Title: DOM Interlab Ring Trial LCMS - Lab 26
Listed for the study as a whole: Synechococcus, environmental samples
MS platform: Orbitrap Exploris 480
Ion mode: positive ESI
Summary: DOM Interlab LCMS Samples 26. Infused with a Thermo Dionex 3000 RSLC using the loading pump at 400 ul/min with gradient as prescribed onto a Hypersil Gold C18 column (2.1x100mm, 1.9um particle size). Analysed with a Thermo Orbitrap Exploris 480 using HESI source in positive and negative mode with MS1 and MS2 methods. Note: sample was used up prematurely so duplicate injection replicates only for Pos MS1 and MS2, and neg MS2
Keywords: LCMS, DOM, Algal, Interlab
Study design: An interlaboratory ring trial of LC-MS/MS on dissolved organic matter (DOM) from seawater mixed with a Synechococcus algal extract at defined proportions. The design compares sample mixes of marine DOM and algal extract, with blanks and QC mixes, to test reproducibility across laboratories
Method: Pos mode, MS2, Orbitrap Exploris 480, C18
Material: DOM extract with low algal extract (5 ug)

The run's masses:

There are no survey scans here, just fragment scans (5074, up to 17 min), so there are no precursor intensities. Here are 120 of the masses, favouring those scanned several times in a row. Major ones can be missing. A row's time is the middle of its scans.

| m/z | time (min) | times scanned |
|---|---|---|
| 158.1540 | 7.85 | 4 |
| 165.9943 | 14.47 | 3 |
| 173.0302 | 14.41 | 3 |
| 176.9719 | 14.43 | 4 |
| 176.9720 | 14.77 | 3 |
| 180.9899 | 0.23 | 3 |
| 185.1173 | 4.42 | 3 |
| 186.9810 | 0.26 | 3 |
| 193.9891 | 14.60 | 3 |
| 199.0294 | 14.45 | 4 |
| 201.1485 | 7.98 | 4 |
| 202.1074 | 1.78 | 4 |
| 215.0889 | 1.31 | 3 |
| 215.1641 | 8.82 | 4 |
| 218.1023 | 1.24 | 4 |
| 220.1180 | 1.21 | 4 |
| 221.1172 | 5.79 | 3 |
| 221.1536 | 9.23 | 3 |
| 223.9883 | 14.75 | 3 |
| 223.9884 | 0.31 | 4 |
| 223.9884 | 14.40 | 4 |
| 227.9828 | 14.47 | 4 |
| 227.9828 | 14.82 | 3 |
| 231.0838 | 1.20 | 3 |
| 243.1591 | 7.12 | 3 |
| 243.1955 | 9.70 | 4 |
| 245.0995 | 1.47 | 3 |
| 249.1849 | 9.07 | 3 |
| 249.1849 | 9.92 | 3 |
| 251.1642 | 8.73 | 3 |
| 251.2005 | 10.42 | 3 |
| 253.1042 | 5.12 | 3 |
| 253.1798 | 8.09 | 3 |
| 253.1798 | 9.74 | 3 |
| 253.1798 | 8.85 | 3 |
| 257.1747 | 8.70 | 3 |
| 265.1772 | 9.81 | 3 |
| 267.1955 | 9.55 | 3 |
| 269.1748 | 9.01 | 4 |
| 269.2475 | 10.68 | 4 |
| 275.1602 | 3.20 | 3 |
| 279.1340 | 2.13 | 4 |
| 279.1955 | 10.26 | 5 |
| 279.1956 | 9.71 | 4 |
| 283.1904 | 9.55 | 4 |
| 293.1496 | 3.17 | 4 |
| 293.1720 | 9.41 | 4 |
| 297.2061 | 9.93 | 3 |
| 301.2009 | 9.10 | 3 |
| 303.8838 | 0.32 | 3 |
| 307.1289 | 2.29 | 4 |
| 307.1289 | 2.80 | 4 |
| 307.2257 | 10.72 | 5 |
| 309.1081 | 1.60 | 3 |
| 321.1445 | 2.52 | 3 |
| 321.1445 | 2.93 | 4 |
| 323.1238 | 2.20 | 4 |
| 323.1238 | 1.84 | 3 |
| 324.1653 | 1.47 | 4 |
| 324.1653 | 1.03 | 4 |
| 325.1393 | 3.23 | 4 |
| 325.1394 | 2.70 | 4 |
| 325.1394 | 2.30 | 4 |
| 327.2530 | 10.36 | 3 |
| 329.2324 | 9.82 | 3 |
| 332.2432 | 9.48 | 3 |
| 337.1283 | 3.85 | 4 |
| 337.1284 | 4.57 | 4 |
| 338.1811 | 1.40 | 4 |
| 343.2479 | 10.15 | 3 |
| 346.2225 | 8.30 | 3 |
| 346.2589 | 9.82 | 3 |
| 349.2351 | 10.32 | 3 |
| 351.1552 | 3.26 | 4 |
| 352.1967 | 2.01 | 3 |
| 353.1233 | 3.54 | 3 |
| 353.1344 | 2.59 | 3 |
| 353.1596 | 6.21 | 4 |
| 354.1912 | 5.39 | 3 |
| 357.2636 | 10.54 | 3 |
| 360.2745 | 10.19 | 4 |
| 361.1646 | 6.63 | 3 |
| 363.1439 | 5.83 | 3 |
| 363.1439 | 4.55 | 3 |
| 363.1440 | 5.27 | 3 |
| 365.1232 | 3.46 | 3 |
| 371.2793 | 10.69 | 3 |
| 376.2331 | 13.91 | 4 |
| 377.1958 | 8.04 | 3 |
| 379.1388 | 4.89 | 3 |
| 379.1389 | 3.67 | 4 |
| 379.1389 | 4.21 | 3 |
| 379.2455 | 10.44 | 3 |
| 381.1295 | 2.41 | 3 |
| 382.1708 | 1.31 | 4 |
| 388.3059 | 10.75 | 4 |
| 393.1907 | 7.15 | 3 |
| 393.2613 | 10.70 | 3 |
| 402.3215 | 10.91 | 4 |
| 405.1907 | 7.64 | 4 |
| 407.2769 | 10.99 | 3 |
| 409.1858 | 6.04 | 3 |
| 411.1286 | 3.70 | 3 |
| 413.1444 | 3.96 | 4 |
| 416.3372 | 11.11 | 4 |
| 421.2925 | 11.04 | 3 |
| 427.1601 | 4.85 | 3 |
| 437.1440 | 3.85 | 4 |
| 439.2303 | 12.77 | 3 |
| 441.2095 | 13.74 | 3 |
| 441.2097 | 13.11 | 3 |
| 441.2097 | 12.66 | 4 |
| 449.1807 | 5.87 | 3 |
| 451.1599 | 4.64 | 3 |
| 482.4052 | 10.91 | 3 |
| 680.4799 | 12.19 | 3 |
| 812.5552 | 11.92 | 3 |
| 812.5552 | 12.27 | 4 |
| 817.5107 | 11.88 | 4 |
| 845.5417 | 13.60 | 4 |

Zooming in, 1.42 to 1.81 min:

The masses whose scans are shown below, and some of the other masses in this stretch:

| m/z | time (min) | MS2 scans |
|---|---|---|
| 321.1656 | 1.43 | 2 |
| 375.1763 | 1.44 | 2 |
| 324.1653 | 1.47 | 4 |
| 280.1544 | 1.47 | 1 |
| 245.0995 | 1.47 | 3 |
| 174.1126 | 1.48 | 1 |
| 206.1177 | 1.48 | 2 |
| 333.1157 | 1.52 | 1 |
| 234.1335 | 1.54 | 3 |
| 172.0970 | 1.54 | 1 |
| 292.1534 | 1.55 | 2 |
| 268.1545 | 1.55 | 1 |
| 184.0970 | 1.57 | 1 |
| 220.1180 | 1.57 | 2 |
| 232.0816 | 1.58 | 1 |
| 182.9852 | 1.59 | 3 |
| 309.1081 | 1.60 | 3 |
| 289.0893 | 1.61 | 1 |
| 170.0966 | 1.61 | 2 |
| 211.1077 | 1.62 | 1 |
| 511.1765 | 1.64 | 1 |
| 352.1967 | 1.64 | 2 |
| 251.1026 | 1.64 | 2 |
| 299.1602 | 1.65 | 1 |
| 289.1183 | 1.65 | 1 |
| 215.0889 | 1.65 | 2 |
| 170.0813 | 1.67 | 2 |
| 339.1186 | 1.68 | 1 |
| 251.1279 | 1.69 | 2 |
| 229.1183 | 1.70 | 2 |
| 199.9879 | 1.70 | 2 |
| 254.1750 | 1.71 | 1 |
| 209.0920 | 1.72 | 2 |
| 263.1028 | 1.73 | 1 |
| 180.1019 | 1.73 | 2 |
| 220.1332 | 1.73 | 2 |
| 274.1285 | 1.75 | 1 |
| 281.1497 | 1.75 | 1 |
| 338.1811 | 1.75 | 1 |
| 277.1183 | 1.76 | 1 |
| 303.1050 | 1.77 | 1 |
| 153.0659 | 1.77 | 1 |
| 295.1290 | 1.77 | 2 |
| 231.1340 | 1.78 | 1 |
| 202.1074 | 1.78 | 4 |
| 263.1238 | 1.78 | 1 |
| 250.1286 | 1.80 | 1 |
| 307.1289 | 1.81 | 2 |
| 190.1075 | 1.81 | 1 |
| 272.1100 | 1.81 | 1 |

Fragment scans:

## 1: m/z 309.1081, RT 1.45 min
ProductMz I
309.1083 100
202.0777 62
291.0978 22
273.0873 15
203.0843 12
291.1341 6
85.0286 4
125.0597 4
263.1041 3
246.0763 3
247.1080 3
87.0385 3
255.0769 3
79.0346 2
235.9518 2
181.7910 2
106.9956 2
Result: Best ion formula, uncertain: C14H17N2O6+. This spectrum alone may not be enough to confirm it.

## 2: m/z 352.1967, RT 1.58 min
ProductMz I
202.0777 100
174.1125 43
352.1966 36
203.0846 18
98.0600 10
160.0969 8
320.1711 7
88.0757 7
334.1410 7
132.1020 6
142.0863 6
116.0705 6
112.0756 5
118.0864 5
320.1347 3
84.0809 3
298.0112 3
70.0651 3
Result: Ion C15H30NO8+, likely [M+H]+ of C15H29NO8; structure open.

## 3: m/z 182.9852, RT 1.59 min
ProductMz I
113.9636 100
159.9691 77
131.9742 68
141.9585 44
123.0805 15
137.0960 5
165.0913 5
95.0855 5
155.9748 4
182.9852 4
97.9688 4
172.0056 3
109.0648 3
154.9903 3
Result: Reads as inorganic or metal-containing ion. A better scan would help confirm this.

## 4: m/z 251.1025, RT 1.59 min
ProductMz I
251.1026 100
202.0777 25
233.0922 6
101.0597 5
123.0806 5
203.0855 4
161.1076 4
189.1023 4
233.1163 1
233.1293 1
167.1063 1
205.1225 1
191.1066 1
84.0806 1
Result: Best ion formula, uncertain: C12H15N2O4+. This spectrum alone may not be enough to confirm it.

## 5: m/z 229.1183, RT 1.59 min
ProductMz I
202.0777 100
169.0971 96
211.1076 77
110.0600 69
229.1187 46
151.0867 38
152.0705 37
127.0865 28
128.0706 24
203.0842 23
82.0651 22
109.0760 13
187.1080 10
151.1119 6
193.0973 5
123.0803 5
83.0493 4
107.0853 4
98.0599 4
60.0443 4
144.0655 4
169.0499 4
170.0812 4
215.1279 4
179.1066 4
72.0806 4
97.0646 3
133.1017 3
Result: Composition C10H17N2O4+; not identified further.
Annotated peaks:
m/z 82.0651 C5H8N+
m/z 83.0493 C5H7O+
m/z 107.0853 C8H11+
m/z 109.0760 C6H9N2+
m/z 110.0600 C6H8NO+
m/z 127.0865 C6H11N2O+
m/z 128.0706 C6H10NO2+
m/z 151.0867 C8H11N2O+ (loss of C2H6O3)
m/z 152.0705 C8H10NO2+ (loss of C2H7NO2)
m/z 169.0971 C8H13N2O2+ (loss of C2H4O2)
m/z 187.1080 C8H15N2O3+ (loss of C2H2O)
m/z 193.0973 C10H13N2O2+ (loss of 2 H2O)
m/z 211.1076 C10H15N2O3+ (loss of H2O)
m/z 229.1187 C10H17N2O4+ (precursor)
Ranked candidates for C10H18N2O5 [M+H-H2O]+:
0.05 CC(=O)NC1C(O)OC(C)C(O)C1NC(C)=O
0.05 2,4-diacetamido-2,4,6-trideoxy-altrose, CC(=O)NC1C(C)OC(O)C(NC(C)=O)C1O
0.90 not listed

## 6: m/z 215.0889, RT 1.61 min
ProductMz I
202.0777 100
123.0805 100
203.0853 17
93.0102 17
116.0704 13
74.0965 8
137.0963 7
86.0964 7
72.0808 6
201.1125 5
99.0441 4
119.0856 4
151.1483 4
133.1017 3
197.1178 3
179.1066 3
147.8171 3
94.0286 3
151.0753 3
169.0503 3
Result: Fragments with one fitting formula: 72.0808 C4H10N+. No confident formula. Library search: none.

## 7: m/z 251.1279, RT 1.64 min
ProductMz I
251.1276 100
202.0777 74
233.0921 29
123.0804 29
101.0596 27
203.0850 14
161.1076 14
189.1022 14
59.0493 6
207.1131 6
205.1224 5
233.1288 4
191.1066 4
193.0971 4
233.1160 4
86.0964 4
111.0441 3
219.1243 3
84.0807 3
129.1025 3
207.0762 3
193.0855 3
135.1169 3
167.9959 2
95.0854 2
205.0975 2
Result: Best ion formula, uncertain: C14H19O4+.

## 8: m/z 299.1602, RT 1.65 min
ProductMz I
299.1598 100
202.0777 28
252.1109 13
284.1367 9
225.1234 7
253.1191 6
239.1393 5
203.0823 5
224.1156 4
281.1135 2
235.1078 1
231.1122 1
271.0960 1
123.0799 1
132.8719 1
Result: Best ion formula, uncertain: C14H23N2O5+. This spectrum alone may not be enough to confirm it.
Annotated peaks:
m/z 224.1156 C11H16N2O3+•
m/z 225.1234 C11H17N2O3+ (loss of C3H6O2)
m/z 231.1122 C13H15N2O2+
m/z 235.1078 C12H15N2O3+
m/z 239.1393 C12H19N2O3+ (loss of C2H4O2)
m/z 252.1109 C12H16N2O4+•
m/z 253.1191 C12H17N2O4+ (loss of C2H6O)
m/z 284.1367 C13H20N2O5+•
m/z 299.1598 C14H23N2O5+ (precursor)

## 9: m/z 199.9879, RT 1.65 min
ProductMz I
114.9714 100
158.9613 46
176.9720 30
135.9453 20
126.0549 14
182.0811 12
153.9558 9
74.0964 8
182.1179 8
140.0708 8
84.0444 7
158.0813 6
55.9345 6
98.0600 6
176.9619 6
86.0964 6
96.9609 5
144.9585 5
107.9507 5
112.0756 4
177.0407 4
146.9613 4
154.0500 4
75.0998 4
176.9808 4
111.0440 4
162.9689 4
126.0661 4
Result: Probably not a sample metabolite as such: iron adduct ion, FeC5H8N2O3+.

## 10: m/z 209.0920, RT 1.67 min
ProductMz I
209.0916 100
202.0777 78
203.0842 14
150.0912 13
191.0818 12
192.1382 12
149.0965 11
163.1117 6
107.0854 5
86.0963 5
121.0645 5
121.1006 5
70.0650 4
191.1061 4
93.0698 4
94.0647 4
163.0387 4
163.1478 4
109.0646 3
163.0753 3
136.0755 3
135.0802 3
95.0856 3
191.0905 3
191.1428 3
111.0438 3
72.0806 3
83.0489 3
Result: Composition C10H13N2O3+; not identified further. A better scan would help confirm this.

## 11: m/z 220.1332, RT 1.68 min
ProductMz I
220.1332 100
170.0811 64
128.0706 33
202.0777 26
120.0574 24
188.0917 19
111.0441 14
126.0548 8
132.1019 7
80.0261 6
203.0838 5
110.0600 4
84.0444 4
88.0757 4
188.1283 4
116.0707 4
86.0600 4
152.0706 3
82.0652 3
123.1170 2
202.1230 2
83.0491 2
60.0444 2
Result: Ion C13H18NO2+, likely [M+H]+ of C13H17NO2; structure open.

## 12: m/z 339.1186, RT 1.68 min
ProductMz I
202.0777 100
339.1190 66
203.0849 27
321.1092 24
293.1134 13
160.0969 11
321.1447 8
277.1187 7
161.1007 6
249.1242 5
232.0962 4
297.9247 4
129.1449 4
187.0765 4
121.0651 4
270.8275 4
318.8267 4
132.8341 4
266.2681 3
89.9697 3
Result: Neutral losses: CH2O2 to 293.1134. Fragments with one fitting formula: 160.0969 C7H14NO3+. No confident formula. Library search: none.

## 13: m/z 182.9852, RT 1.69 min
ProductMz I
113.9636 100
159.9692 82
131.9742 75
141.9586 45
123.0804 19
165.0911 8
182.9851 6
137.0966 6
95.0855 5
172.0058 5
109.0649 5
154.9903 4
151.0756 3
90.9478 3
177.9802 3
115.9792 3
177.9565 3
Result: Reads as inorganic or metal-containing ion. A better scan would help confirm this.

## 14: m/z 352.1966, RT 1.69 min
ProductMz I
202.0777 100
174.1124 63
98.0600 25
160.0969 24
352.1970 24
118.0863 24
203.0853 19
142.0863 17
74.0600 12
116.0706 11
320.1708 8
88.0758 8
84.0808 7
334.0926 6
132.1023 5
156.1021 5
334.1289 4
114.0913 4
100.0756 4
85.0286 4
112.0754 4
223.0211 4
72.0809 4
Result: Ion C15H30NO8+, likely [M+H]+ of C15H29NO8; structure open.
Annotated peaks:
m/z 74.0600 C3H8NO+
m/z 84.0808 C5H10N+
m/z 85.0286 C4H5O2+
m/z 88.0758 C4H10NO+
m/z 98.0600 C5H8NO+
m/z 100.0756 C5H10NO+
m/z 114.0913 C6H12NO+
m/z 116.0706 C5H10NO2+
m/z 118.0863 C5H12NO2+
m/z 132.1023 C6H14NO2+
m/z 142.0863 C7H12NO2+
m/z 156.1021 C8H14NO2+
m/z 160.0969 C7H14NO3+
m/z 174.1124 C8H16NO3+
m/z 320.1708 C14H26NO7+ (loss of CH4O)
m/z 352.1970 C15H30NO8+ (precursor)

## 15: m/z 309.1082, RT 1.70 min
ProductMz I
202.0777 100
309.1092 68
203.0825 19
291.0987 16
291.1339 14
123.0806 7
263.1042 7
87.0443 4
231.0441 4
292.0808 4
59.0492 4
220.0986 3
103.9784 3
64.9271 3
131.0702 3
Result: Best ion formula, uncertain: C14H17N2O6+. This spectrum alone may not be enough to confirm it.

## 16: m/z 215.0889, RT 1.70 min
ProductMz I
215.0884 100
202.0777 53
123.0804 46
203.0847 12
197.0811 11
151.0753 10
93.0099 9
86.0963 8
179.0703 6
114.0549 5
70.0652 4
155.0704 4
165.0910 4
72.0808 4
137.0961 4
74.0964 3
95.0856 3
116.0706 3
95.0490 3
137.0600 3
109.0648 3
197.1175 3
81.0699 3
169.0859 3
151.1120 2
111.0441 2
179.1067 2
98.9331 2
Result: Fragments with one fitting formula: 72.0808 C4H10N+, 70.0652 C4H8N+. No confident formula. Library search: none.

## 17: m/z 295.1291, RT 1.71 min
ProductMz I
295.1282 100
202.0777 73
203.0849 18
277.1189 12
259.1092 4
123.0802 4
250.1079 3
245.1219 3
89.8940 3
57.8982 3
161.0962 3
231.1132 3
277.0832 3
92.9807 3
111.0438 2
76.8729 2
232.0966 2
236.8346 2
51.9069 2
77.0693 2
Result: Neutral losses: H2O to 277.1189. No confident formula. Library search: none.

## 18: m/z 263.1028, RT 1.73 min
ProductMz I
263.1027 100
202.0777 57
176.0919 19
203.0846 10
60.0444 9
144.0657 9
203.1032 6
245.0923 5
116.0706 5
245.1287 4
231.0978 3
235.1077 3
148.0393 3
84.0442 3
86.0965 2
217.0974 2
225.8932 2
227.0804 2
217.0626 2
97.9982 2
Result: Best ion formula, uncertain: C13H15N2O4+. This ion alone may not settle the call.

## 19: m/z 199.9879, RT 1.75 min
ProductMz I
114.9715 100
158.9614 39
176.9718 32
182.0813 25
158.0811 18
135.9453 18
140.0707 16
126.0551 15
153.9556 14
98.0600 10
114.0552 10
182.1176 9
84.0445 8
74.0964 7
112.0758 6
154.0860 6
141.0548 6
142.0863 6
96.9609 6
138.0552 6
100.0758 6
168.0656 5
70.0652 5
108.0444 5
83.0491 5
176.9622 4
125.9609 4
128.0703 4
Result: Probably not a sample metabolite as such: iron adduct ion, FeC5H8N2O3+.

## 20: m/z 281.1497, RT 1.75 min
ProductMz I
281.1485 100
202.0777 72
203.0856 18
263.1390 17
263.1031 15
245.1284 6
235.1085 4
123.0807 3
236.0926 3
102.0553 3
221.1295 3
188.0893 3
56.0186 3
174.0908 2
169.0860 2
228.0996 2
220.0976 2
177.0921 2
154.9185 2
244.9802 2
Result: Best ion formula, uncertain: C14H21N2O4+. A better scan would help confirm this.

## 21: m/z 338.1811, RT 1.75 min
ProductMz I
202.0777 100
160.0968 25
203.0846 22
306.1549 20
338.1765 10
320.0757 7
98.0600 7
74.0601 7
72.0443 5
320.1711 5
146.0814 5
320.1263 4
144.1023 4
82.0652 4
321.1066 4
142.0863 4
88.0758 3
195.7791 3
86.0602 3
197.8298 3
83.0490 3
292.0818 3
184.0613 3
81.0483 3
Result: Ion C14H28NO8+, likely [M+H]+ of C14H27NO8; structure open.

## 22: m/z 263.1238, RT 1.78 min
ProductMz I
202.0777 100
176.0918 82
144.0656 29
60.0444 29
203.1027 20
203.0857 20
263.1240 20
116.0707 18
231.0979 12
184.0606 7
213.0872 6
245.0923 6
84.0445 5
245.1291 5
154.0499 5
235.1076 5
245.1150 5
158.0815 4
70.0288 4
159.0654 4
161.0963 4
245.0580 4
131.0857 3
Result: Ion C10H19N2O6+, likely [M+H]+ of C10H18N2O6; structure open. Likely class: Carboxylic acids and derivatives.
Annotated peaks:
m/z 60.0444 C2H6NO+
m/z 70.0288 C3H4NO+
m/z 84.0445 C4H6NO+
m/z 116.0707 C5H10NO2+
m/z 144.0656 C6H10NO3+
m/z 154.0499 C7H8NO3+
m/z 158.0815 C7H12NO3+
m/z 159.0654 C7H11O4+
m/z 176.0918 C7H14NO4+ (loss of C3H5NO2)
m/z 184.0606 C8H10NO4+
m/z 203.1027 C8H15N2O4+ (loss of C2H4O2)
m/z 213.0872 C9H13N2O4+
m/z 231.0979 C9H15N2O5+ (loss of CH4O)
m/z 263.1240 C10H19N2O6+ (precursor)
Ranked candidates for C10H18N2O6 [M+H]+:
0.16 COC(=O)CCC(NC(=O)C(N)CO)C(=O)OC (in silico)
0.84 not listed

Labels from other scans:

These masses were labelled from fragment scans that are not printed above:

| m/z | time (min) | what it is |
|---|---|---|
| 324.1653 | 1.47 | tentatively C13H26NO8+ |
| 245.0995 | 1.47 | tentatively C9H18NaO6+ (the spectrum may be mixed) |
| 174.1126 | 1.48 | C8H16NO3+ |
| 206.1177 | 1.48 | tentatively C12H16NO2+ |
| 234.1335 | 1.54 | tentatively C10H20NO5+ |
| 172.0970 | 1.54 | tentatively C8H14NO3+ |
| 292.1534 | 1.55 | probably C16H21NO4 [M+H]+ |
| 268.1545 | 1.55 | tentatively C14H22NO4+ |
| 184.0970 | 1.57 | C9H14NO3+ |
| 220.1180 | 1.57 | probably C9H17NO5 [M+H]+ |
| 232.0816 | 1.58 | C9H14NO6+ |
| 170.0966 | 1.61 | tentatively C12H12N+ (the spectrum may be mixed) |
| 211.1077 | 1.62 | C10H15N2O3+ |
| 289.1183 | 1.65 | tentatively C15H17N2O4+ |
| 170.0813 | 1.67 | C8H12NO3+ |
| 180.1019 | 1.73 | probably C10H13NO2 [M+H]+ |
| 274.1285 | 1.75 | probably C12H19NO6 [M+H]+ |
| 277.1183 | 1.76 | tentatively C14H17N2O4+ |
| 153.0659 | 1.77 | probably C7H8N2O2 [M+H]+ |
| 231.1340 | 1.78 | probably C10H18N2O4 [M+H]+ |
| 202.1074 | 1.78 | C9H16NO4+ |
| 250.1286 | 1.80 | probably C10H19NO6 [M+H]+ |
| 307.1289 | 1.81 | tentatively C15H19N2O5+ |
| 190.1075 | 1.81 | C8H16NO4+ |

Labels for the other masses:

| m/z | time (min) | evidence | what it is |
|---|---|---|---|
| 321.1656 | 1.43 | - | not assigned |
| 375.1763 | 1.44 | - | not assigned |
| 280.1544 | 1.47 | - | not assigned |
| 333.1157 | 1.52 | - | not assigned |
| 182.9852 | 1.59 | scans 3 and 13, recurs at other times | probably an inorganic or metal-containing ion (perhaps background, or a peak's tail) |
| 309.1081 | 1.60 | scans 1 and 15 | tentatively C14H17N2O6+ |
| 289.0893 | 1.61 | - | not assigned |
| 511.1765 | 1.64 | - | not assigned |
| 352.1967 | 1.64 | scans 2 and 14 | probably C15H29NO8 [M+H]+ |
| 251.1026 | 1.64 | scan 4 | tentatively C12H15N2O4+ |
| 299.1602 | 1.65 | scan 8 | tentatively C14H23N2O5+ |
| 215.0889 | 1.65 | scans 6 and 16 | not assigned |
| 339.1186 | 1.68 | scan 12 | not assigned |
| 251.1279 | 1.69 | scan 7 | tentatively C14H19O4+ |
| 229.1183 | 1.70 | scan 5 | C10H17N2O4+ |
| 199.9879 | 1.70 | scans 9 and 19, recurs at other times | probably an iron adduct ion (perhaps background, or a peak's tail) |
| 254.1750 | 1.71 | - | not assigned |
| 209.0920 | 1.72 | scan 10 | probably C10H13N2O3+ |
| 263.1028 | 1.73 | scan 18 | tentatively C13H15N2O4+ |
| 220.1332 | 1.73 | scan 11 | probably C13H17NO2 [M+H]+ |
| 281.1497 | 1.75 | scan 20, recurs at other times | tentatively C14H21N2O4+ (perhaps background, or a peak's tail) |
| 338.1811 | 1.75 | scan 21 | probably C14H27NO8 [M+H]+ |
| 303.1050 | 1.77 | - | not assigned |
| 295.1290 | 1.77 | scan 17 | not assigned |
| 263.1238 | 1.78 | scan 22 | probably C10H18N2O6 [M+H]+ |
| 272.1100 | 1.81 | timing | probably [M+Na]+ of the molecule that gives 250.1286 (C10H19NO6) |

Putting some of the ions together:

- At 1.80 min, 2 masses probably come from one molecule, C10H19NO6: 250.1286 [M+H]+ and 272.1100 [M+Na]+.